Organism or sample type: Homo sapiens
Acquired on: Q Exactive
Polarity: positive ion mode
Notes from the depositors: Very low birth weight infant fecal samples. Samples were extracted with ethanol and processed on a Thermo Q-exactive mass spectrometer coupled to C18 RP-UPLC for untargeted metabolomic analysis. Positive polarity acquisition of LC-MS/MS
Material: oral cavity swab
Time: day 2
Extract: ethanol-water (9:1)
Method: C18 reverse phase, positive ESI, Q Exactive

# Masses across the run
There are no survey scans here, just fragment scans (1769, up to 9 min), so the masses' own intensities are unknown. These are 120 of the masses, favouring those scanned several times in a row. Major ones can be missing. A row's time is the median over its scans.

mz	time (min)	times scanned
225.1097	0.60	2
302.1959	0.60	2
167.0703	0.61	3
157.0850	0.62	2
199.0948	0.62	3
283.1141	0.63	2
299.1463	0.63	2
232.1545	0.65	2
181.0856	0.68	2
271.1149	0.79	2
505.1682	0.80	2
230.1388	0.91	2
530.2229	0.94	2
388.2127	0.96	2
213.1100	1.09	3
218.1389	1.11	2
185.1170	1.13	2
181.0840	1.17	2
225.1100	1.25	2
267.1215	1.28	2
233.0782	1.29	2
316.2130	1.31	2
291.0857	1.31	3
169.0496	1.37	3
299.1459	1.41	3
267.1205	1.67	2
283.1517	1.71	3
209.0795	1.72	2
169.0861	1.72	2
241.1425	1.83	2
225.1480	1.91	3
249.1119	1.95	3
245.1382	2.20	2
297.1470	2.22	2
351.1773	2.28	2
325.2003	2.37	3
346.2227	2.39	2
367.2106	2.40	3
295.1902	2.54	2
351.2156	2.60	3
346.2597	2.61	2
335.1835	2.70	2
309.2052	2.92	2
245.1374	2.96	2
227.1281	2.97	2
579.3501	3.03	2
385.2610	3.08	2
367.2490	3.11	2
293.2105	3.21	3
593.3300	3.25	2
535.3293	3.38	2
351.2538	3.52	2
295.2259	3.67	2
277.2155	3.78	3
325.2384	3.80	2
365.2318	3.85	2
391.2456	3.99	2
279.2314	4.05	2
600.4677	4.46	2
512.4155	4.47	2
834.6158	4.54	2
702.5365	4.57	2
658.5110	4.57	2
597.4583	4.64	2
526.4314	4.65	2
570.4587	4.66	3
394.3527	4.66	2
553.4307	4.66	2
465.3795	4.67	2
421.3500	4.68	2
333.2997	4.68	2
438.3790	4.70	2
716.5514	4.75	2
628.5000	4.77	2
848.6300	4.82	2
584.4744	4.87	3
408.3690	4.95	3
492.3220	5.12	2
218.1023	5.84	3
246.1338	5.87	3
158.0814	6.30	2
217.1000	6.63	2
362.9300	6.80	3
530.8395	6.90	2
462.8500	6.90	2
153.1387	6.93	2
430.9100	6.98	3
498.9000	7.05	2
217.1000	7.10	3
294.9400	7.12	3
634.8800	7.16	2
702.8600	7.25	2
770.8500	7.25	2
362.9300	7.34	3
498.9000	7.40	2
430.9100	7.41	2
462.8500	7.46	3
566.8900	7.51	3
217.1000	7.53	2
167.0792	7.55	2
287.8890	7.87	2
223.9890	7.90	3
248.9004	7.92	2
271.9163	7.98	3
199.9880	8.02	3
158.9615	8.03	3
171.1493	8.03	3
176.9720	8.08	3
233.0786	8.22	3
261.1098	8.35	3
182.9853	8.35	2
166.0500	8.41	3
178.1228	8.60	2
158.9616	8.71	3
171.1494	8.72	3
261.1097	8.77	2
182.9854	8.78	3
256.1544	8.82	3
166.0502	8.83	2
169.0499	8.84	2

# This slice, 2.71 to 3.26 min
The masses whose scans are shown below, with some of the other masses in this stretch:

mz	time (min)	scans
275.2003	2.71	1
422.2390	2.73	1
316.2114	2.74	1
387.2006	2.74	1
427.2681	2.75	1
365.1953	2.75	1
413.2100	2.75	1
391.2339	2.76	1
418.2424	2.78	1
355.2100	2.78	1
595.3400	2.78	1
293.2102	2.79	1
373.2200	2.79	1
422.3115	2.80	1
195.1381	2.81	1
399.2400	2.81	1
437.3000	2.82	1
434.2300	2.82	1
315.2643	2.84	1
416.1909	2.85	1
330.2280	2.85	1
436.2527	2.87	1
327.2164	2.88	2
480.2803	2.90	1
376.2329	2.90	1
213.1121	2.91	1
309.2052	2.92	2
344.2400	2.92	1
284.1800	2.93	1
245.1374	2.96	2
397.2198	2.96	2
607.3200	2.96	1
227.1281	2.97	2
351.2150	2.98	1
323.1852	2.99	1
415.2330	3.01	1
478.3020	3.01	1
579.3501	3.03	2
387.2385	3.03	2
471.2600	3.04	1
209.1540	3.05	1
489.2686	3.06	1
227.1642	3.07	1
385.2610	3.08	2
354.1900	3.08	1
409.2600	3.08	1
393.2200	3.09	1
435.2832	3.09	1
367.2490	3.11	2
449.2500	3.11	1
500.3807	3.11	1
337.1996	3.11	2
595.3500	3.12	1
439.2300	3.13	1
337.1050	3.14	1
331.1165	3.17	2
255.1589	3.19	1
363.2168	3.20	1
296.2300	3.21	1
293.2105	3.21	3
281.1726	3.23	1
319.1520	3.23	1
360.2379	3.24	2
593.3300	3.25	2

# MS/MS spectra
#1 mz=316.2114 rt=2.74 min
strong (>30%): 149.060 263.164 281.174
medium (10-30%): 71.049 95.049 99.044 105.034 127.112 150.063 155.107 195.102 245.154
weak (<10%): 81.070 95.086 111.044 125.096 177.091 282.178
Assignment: Ion C16H30NO5+, likely [M+NH4]+ of C16H26O5; structure open.
Peak assignments:
- m/z 281.174 C16H25O4+ (loss of H2O + NH3)
- m/z 263.164 C16H23O3+ (loss of 2 H2O + NH3)
- m/z 245.154 C16H21O2+
- m/z 155.107 C9H15O2+ (loss of C7H15NO3)
- m/z 149.060 C9H9O2+
- m/z 127.112 C8H15O+ (loss of C8H15NO4)
- m/z 125.096 C8H13O+ (loss of C8H17NO4)
- m/z 111.044 C6H7O2+
- m/z 105.034 C7H5O+
- m/z 99.044 C5H7O2+
- m/z 95.086 C7H11+
- m/z 95.049 C6H7O+
- m/z 81.070 C6H9+
- m/z 71.049 C4H7O+

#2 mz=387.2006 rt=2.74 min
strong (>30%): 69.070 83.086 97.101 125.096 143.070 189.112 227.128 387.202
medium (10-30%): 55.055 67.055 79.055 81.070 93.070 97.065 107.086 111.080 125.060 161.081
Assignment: Ion C19H31O8+, likely [M+H]+ of C19H30O8; structure open.
Peak assignments:
- m/z 387.202 C19H31O8+ precursor
- m/z 227.128 C12H19O4+ (loss of C7H12O4)
- m/z 189.112 C9H17O4+ (loss of C10H14O4)
- m/z 161.081 C7H13O4+
- m/z 143.070 C7H11O3+
- m/z 125.096 C8H13O+
- m/z 125.060 C7H9O2+
- m/z 111.080 C7H11O+
- m/z 107.086 C8H11+
- m/z 97.101 C7H13+
- m/z 97.065 C6H9O+
- m/z 93.070 C7H9+
- m/z 83.086 C6H11+
- m/z 81.070 C6H9+
- m/z 79.055 C6H7+
- m/z 69.070 C5H9+
- m/z 67.055 C5H7+
- m/z 55.055 C4H7+

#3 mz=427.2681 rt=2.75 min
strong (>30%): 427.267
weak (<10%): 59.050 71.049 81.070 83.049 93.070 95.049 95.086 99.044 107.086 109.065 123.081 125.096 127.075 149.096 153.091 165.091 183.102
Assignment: Small ions: 107.086 C8H11+, 95.086 C7H11+, 93.070 C7H9+, 81.070 C6H9+, 59.050 C3H7O+. Ranked ion formulas (unconfirmed): C23H39O7+, score 0.47. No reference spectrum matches. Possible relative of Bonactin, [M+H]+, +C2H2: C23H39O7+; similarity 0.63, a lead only.

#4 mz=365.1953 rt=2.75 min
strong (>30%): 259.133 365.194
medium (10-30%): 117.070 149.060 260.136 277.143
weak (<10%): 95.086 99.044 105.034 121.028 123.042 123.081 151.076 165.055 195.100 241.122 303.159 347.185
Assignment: Ion formula C20H29O6+; adduct and structure open. This scan alone may not settle the call.
Peak assignments:
- m/z 365.194 C20H29O6+ precursor
- m/z 347.185 C20H27O5+ (loss of H2O)
- m/z 303.159 C18H23O4+ (loss of C2H6O2)
- m/z 277.143 C16H21O4+ (loss of C4H8O2)
- m/z 259.133 C16H19O3+ (loss of C4H10O3)
- m/z 165.055 C9H9O3+
- m/z 151.076 C9H11O2+
- m/z 149.060 C9H9O2+
- m/z 123.081 C8H11O+
- m/z 121.028 C7H5O2+
- m/z 117.070 C9H9+
- m/z 105.034 C7H5O+
- m/z 99.044 C5H7O2+
- m/z 95.086 C7H11+

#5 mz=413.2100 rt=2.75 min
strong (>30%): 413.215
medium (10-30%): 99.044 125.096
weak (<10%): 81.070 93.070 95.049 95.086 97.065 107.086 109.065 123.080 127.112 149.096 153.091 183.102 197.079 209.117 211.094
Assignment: Small ions: 107.086 C8H11+, 95.086 C7H11+, 93.070 C7H9+, 81.070 C6H9+. Ranked ion formulas (unconfirmed): C28H29O3+, score 0.40. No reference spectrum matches.

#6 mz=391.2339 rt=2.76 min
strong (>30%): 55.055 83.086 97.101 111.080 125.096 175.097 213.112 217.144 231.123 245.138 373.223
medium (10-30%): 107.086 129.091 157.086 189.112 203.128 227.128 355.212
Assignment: Ion formula probably C19H35O8+.
Peak assignments:
- m/z 373.223 C19H33O7+ (loss of H2O)
- m/z 355.212 C19H31O6+ (loss of 2 H2O)
- m/z 245.138 C12H21O5+ (loss of C7H14O3)
- m/z 231.123 C11H19O5+ (loss of C8H16O3)
- m/z 227.128 C12H19O4+ (loss of C7H16O4)
- m/z 217.144 C11H21O4+ (loss of C8H14O4)
- m/z 213.112 C11H17O4+ (loss of C8H18O4)
- m/z 203.128 C10H19O4+ (loss of C9H16O4)
- m/z 189.112 C9H17O4+
- m/z 175.097 C8H15O4+
- m/z 157.086 C8H13O3+
- m/z 129.091 C7H13O2+
- m/z 125.096 C8H13O+
- m/z 111.080 C7H11O+
- m/z 107.086 C8H11+
- m/z 97.101 C7H13+
- m/z 83.086 C6H11+
- m/z 55.055 C4H7+

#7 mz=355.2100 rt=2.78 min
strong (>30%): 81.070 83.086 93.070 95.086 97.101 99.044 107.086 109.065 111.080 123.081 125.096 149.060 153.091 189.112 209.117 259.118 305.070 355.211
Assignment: Ion formula C19H31O6+; adduct and structure open.
Peak assignments:
- m/z 355.211 C19H31O6+ precursor
- m/z 259.118 C12H19O6+ (loss of C7H12)
- m/z 209.117 C12H17O3+ (loss of C7H14O3)
- m/z 189.112 C9H17O4+ (loss of C10H14O2)
- m/z 153.091 C9H13O2+
- m/z 149.060 C9H9O2+
- m/z 125.096 C8H13O+
- m/z 123.081 C8H11O+
- m/z 111.080 C7H11O+
- m/z 109.065 C7H9O+
- m/z 107.086 C8H11+
- m/z 99.044 C5H7O2+
- m/z 97.101 C7H13+
- m/z 95.086 C7H11+
- m/z 93.070 C7H9+
- m/z 83.086 C6H11+
- m/z 81.070 C6H9+

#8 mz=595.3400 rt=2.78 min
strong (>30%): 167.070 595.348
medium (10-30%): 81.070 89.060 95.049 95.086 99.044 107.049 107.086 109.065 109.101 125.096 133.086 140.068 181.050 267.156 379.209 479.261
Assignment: Small ions: 109.101 C8H13+, 107.086 C8H11+, 95.086 C7H11+, 89.060 C4H9O2+, 81.070 C6H9+. No formula scored well. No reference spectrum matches.

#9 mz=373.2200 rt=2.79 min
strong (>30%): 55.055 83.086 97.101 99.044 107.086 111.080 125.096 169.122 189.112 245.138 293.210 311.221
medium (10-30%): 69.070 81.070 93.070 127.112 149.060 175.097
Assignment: Ion C19H33O7+, likely [M+H]+ of C19H32O7; structure open.
Peak assignments:
- m/z 311.221 C18H31O4+ (loss of CH2O3)
- m/z 293.210 C18H29O3+ (loss of CH4O4)
- m/z 245.138 C12H21O5+ (loss of C7H12O2)
- m/z 189.112 C9H17O4+ (loss of C10H16O3)
- m/z 175.097 C8H15O4+ (loss of C11H18O3)
- m/z 169.122 C10H17O2+
- m/z 149.060 C9H9O2+
- m/z 127.112 C8H15O+
- m/z 125.096 C8H13O+
- m/z 111.080 C7H11O+
- m/z 107.086 C8H11+
- m/z 99.044 C5H7O2+
- m/z 97.101 C7H13+
- m/z 93.070 C7H9+
- m/z 83.086 C6H11+
- m/z 81.070 C6H9+
- m/z 69.070 C5H9+
- m/z 55.055 C4H7+

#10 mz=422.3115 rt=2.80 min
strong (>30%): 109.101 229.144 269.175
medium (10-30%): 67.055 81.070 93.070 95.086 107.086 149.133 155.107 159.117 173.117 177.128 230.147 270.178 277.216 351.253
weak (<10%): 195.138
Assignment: Likely the lipid MG 18:1;O3 (C21H40O7, [M+NH4]+).
Peak assignments:
- m/z 351.253 C21H35O4+
- m/z 277.216 C18H29O2+
- m/z 229.144 C12H21O4+
- m/z 195.138 C12H19O2+
- m/z 177.128 C12H17O+
- m/z 173.117 C9H17O3+
- m/z 159.117 C12H15+
- m/z 155.107 C9H15O2+
- m/z 149.133 C11H17+
- m/z 109.101 C8H13+
- m/z 107.086 C8H11+
- m/z 95.086 C7H11+
- m/z 93.070 C7H9+
- m/z 81.070 C6H9+
- m/z 67.055 C5H7+

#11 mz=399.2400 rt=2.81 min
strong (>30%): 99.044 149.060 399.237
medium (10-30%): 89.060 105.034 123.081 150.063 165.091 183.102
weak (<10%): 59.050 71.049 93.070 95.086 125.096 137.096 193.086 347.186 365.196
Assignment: Ion formula probably C21H35O7+.
Peak assignments:
- m/z 399.237 C21H35O7+ precursor
- m/z 365.196 C20H29O6+
- m/z 347.186 C20H27O5+
- m/z 193.086 C11H13O3+
- m/z 183.102 C10H15O3+
- m/z 165.091 C10H13O2+
- m/z 149.060 C9H9O2+
- m/z 137.096 C9H13O+
- m/z 125.096 C8H13O+
- m/z 123.081 C8H11O+
- m/z 105.034 C7H5O+
- m/z 99.044 C5H7O2+
- m/z 95.086 C7H11+
- m/z 93.070 C7H9+
- m/z 89.060 C4H9O2+
- m/z 71.049 C4H7O+
- m/z 59.050 C3H7O+
Possible structures for C21H34O7 [M+H]+ (probability):
- CCCCOCCOCCOCCOCCOCCOC(=O)c1ccccc1: 46%
- none of these: 54%

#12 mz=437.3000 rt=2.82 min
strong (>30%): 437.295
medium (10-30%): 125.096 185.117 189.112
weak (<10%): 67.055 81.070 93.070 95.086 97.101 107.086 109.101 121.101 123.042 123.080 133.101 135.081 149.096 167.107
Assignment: Small ions: 133.101 C10H13+, 121.101 C9H13+, 109.101 C8H13+, 107.086 C8H11+, 97.101 C7H13+, 95.086 C7H11+, 93.070 C7H9+, 81.070 C6H9+, 67.055 C5H7+. Ranked ion formulas (unconfirmed): C24H41N2O5+, score 0.28. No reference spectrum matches.

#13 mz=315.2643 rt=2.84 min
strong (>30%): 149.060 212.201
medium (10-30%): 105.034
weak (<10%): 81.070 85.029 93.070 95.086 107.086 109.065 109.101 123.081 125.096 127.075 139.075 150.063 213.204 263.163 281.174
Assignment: [M+H]+ of C17H34N2O3; best candidate, uncertain: carboxymethyl-[3-(decanoylamino)propyl]-dimethylazanium, CCCCCCCCCC(=O)NCCC[N+](C)(C)CC(=O)O.
Peak assignments:
- m/z 212.201 C13H26NO+ (loss of C4H9NO2)
- m/z 149.060 C9H9O2+
- m/z 127.075 C7H11O2+ (loss of C10H24N2O)
- m/z 125.096 C8H13O+ (loss of C9H22N2O2)
- m/z 109.065 C7H9O+
- m/z 107.086 C8H11+
- m/z 105.034 C7H5O+
- m/z 95.086 C7H11+
- m/z 85.029 C4H5O2+
- m/z 81.070 C6H9+
Possible structures for C17H35N2O3 [M+H]+ (probability):
- carboxymethyl-[3-(decanoylamino)propyl]-dimethylazanium, CCCCCCCCCC(=O)NCCC[N+](C)(C)CC(=O)O: 69%
- none of these: 31%

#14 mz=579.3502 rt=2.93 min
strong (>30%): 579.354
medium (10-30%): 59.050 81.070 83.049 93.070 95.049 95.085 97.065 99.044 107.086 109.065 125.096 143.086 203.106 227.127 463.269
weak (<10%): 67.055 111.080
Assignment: Small ions: 143.086 C11H11+, 107.086 C8H11+, 95.085 C7H11+, 93.070 C7H9+, 81.070 C6H9+, 67.055 C5H7+, 59.050 C3H7O+. Ranked ion formulas (unconfirmed): C32H51O9+, score 0.19. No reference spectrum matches.

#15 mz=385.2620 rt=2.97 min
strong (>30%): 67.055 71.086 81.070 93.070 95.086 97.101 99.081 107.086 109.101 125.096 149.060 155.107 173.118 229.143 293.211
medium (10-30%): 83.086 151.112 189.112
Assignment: Ion formula probably C21H37O6+.
Peak assignments:
- m/z 293.211 C18H29O3+ (loss of C3H8O3)
- m/z 229.143 C12H21O4+ (loss of C9H16O2)
- m/z 189.112 C9H17O4+ (loss of C12H20O2)
- m/z 173.118 C9H17O3+
- m/z 155.107 C9H15O2+
- m/z 151.112 C10H15O+
- m/z 149.060 C9H9O2+
- m/z 125.096 C8H13O+
- m/z 109.101 C8H13+
- m/z 107.086 C8H11+
- m/z 99.081 C6H11O+
- m/z 97.101 C7H13+
- m/z 95.086 C7H11+
- m/z 93.070 C7H9+
- m/z 83.086 C6H11+
- m/z 81.070 C6H9+
- m/z 71.086 C5H11+
- m/z 67.055 C5H7+

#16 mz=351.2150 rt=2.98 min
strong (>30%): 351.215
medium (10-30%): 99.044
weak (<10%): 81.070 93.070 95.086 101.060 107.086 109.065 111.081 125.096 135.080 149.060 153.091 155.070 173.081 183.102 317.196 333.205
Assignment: Ion formula probably C20H31O5+.
Peak assignments:
- m/z 351.215 C20H31O5+ precursor
- m/z 333.205 C20H29O4+ (loss of H2O)
- m/z 183.102 C10H15O3+ (loss of C10H16O2)
- m/z 173.081 C8H13O4+ (loss of C12H18O)
- m/z 155.070 C8H11O3+ (loss of C12H20O2)
- m/z 153.091 C9H13O2+ (loss of C11H18O3)
- m/z 149.060 C9H9O2+
- m/z 135.080 C9H11O+
- m/z 125.096 C8H13O+
- m/z 111.081 C7H11O+
- m/z 109.065 C7H9O+
- m/z 107.086 C8H11+
- m/z 101.060 C5H9O2+
- m/z 99.044 C5H7O2+
- m/z 95.086 C7H11+
- m/z 93.070 C7H9+
- m/z 81.070 C6H9+

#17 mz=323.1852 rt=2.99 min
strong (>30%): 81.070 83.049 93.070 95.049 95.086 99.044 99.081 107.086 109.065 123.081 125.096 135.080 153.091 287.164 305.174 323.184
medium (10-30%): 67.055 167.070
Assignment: Ion formula C18H27O5+; adduct and structure open.
Peak assignments:
- m/z 323.184 C18H27O5+ precursor
- m/z 305.174 C18H25O4+ (loss of H2O)
- m/z 287.164 C18H23O3+ (loss of 2 H2O)
- m/z 167.070 C9H11O3+ (loss of C9H16O2)
- m/z 153.091 C9H13O2+ (loss of C9H14O3)
- m/z 135.080 C9H11O+ (loss of C9H16O4)
- m/z 125.096 C8H13O+ (loss of C10H14O4)
- m/z 123.081 C8H11O+
- m/z 109.065 C7H9O+
- m/z 107.086 C8H11+
- m/z 99.081 C6H11O+
- m/z 99.044 C5H7O2+
- m/z 95.086 C7H11+
- m/z 95.049 C6H7O+
- m/z 93.070 C7H9+
- m/z 83.049 C5H7O+
- m/z 81.070 C6H9+
- m/z 67.055 C5H7+

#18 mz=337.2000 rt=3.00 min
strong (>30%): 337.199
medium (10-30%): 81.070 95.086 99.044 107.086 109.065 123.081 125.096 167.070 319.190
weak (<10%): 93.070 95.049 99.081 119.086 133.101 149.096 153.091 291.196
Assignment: Ion formula probably C19H29O5+. This scan alone may not settle the call.
Peak assignments:
- m/z 337.199 C19H29O5+ precursor
- m/z 319.190 C19H27O4+ (loss of H2O)
- m/z 291.196 C18H27O3+ (loss of CH2O2)
- m/z 167.070 C9H11O3+ (loss of C10H18O2)
- m/z 153.091 C9H13O2+ (loss of C10H16O3)
- m/z 149.096 C10H13O+ (loss of C9H16O4)
- m/z 133.101 C10H13+
- m/z 125.096 C8H13O+
- m/z 123.081 C8H11O+
- m/z 119.086 C9H11+
- m/z 109.065 C7H9O+
- m/z 107.086 C8H11+
- m/z 99.081 C6H11O+
- m/z 99.044 C5H7O2+
- m/z 95.086 C7H11+
- m/z 95.049 C6H7O+
- m/z 93.070 C7H9+
- m/z 81.070 C6H9+

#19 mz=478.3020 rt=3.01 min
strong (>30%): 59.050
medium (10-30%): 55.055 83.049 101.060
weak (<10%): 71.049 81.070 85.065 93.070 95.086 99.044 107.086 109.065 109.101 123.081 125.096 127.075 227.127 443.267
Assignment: Small ions: 107.086 C8H11+, 95.086 C7H11+, 81.070 C6H9+, 59.050 C3H7O+, 55.055 C4H7+. Ranked ion formulas (unconfirmed): C23H44NO9+, score 0.35. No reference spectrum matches.

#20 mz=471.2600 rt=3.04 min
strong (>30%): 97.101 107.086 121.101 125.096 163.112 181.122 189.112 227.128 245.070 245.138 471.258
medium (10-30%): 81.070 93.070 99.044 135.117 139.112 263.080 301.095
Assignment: Ion formula probably C24H39O9+.
Peak assignments:
- m/z 471.258 C24H39O9+ precursor
- m/z 245.138 C12H21O5+
- m/z 227.128 C12H19O4+
- m/z 189.112 C9H17O4+
- m/z 181.122 C11H17O2+
- m/z 163.112 C11H15O+
- m/z 139.112 C9H15O+
- m/z 135.117 C10H15+
- m/z 125.096 C8H13O+
- m/z 121.101 C9H13+
- m/z 107.086 C8H11+
- m/z 99.044 C5H7O2+
- m/z 97.101 C7H13+
- m/z 93.070 C7H9+
- m/z 81.070 C6H9+

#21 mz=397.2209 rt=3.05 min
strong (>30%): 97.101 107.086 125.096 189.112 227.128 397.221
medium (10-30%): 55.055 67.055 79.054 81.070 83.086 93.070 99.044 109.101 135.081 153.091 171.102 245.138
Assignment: Small ions: 109.101 C8H13+, 107.086 C8H11+, 97.101 C7H13+, 93.070 C7H9+, 83.086 C6H11+, 81.070 C6H9+, 79.054 C6H7+, 67.055 C5H7+, 55.055 C4H7+. Ranked ion formulas (unconfirmed): C21H33O7+, score 0.38. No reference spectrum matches.

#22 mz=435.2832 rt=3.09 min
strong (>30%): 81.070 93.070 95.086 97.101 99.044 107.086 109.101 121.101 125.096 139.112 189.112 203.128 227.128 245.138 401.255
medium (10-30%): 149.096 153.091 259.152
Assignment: Small ions: 121.101 C9H13+, 109.101 C8H13+, 107.086 C8H11+, 97.101 C7H13+, 95.086 C7H11+, 93.070 C7H9+, 81.070 C6H9+. No formula scored well. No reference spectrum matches.

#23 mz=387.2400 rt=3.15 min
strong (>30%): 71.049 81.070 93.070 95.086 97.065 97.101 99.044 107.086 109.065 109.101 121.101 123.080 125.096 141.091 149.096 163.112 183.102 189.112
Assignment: Ion formula probably C20H35O7+. This scan alone may not settle the call.
Peak assignments:
- m/z 189.112 C9H17O4+ (loss of C11H18O3)
- m/z 183.102 C10H15O3+
- m/z 163.112 C11H15O+
- m/z 149.096 C10H13O+
- m/z 141.091 C8H13O2+
- m/z 125.096 C8H13O+
- m/z 123.080 C8H11O+
- m/z 121.101 C9H13+
- m/z 109.101 C8H13+
- m/z 109.065 C7H9O+
- m/z 107.086 C8H11+
- m/z 99.044 C5H7O2+
- m/z 97.101 C7H13+
- m/z 97.065 C6H9O+
- m/z 95.086 C7H11+
- m/z 93.070 C7H9+
- m/z 81.070 C6H9+
- m/z 71.049 C4H7O+

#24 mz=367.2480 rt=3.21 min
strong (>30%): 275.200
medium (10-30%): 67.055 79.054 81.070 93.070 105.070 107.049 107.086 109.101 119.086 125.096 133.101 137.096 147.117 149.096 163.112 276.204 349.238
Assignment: A weak lead: MG 18:4;O, C21H34O5, [M+H]+.
Peak assignments:
- m/z 349.238 C21H33O4+ (loss of H2O)
- m/z 275.200 C18H27O2+ (loss of C3H8O3)
- m/z 163.112 C11H15O+
- m/z 149.096 C10H13O+
- m/z 147.117 C11H15+
- m/z 137.096 C9H13O+
- m/z 133.101 C10H13+
- m/z 125.096 C8H13O+
- m/z 119.086 C9H11+
- m/z 109.101 C8H13+
- m/z 107.086 C8H11+
- m/z 107.049 C7H7O+
- m/z 105.070 C8H9+
- m/z 93.070 C7H9+
- m/z 81.070 C6H9+
- m/z 79.054 C6H7+
- m/z 67.055 C5H7+

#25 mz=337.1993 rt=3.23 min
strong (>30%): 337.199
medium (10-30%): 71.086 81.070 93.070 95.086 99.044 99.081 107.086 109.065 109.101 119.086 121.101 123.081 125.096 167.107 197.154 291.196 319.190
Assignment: Ion formula probably C19H29O5+. This scan alone may not settle the call.
Peak assignments:
- m/z 337.199 C19H29O5+ precursor
- m/z 319.190 C19H27O4+ (loss of H2O)
- m/z 291.196 C18H27O3+ (loss of CH2O2)
- m/z 197.154 C12H21O2+ (loss of C7H8O3)
- m/z 167.107 C10H15O2+ (loss of C9H14O3)
- m/z 125.096 C8H13O+
- m/z 123.081 C8H11O+
- m/z 121.101 C9H13+
- m/z 119.086 C9H11+
- m/z 109.101 C8H13+
- m/z 109.065 C7H9O+
- m/z 107.086 C8H11+
- m/z 99.081 C6H11O+
- m/z 99.044 C5H7O2+
- m/z 95.086 C7H11+
- m/z 93.070 C7H9+
- m/z 81.070 C6H9+
- m/z 71.086 C5H11+

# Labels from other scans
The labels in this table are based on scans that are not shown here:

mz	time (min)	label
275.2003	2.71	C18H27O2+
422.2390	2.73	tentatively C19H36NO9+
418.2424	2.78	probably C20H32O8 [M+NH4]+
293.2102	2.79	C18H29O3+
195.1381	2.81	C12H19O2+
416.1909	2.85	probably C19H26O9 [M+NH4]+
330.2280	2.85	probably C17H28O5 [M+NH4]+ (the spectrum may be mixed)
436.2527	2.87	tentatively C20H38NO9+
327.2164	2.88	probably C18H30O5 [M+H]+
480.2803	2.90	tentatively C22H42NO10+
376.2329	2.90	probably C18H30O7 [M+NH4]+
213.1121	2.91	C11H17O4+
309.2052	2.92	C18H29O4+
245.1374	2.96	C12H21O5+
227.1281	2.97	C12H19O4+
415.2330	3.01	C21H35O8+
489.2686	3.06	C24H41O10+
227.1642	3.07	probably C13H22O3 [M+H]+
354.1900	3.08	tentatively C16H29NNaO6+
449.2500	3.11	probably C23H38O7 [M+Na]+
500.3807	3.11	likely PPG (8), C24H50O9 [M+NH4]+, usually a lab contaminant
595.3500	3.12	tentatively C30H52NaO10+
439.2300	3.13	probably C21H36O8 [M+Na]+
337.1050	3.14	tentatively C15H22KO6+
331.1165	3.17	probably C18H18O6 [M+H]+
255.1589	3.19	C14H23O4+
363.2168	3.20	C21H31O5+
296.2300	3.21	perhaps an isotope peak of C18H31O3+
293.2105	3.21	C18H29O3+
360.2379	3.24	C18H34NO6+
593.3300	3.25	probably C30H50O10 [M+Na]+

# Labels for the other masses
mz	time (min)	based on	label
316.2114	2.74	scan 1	probably C16H26O5 [M+NH4]+
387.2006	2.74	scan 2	probably C19H30O8 [M+H]+
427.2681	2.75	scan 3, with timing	probably [M+Na]+ of the molecule that gives 422.3115 (likely MG 18:1;O3)
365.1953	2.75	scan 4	probably C20H29O6+
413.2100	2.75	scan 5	not assigned
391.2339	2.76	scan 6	tentatively C19H35O8+
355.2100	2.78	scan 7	C19H31O6+
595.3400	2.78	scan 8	not assigned
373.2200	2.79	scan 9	probably C19H32O7 [M+H]+
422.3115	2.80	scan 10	likely MG 18:1;O3, C21H40O7 [M+NH4]+
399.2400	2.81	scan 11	tentatively C21H35O7+
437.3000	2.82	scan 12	not assigned
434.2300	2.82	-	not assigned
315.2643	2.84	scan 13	tentatively carboxymethyl-[3-(decanoylamino)propyl]-dimethylazanium, C17H34N2O3 [M+H]+, usually a lab contaminant
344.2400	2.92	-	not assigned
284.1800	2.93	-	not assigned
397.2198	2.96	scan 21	not assigned
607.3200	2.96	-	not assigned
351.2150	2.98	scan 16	tentatively C20H31O5+
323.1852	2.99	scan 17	C18H27O5+
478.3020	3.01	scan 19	not assigned
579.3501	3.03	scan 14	not assigned
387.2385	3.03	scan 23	tentatively C20H35O7+
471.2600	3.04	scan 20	tentatively C24H39O9+
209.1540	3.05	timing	probably [M+H-H2O]+ of the molecule that gives 227.1642 (C13H22O3)
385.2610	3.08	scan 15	tentatively C21H37O6+
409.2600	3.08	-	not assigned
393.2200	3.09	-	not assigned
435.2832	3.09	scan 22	not assigned
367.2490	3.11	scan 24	tentatively MG 18:4;O, C21H34O5 [M+H]+
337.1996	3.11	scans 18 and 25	tentatively C19H29O5+
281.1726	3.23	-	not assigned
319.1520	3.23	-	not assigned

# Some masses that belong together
- At 2.80 min, 2 masses probably come from one molecule, likely MG 18:1;O3 (C21H40O7): 422.3115 [M+NH4]+ and 427.2681 [M+Na]+.
- At 3.07 min, 2 masses probably come from one molecule, C13H22O3: 227.1642 [M+H]+ and 209.1540 [M+H-H2O]+.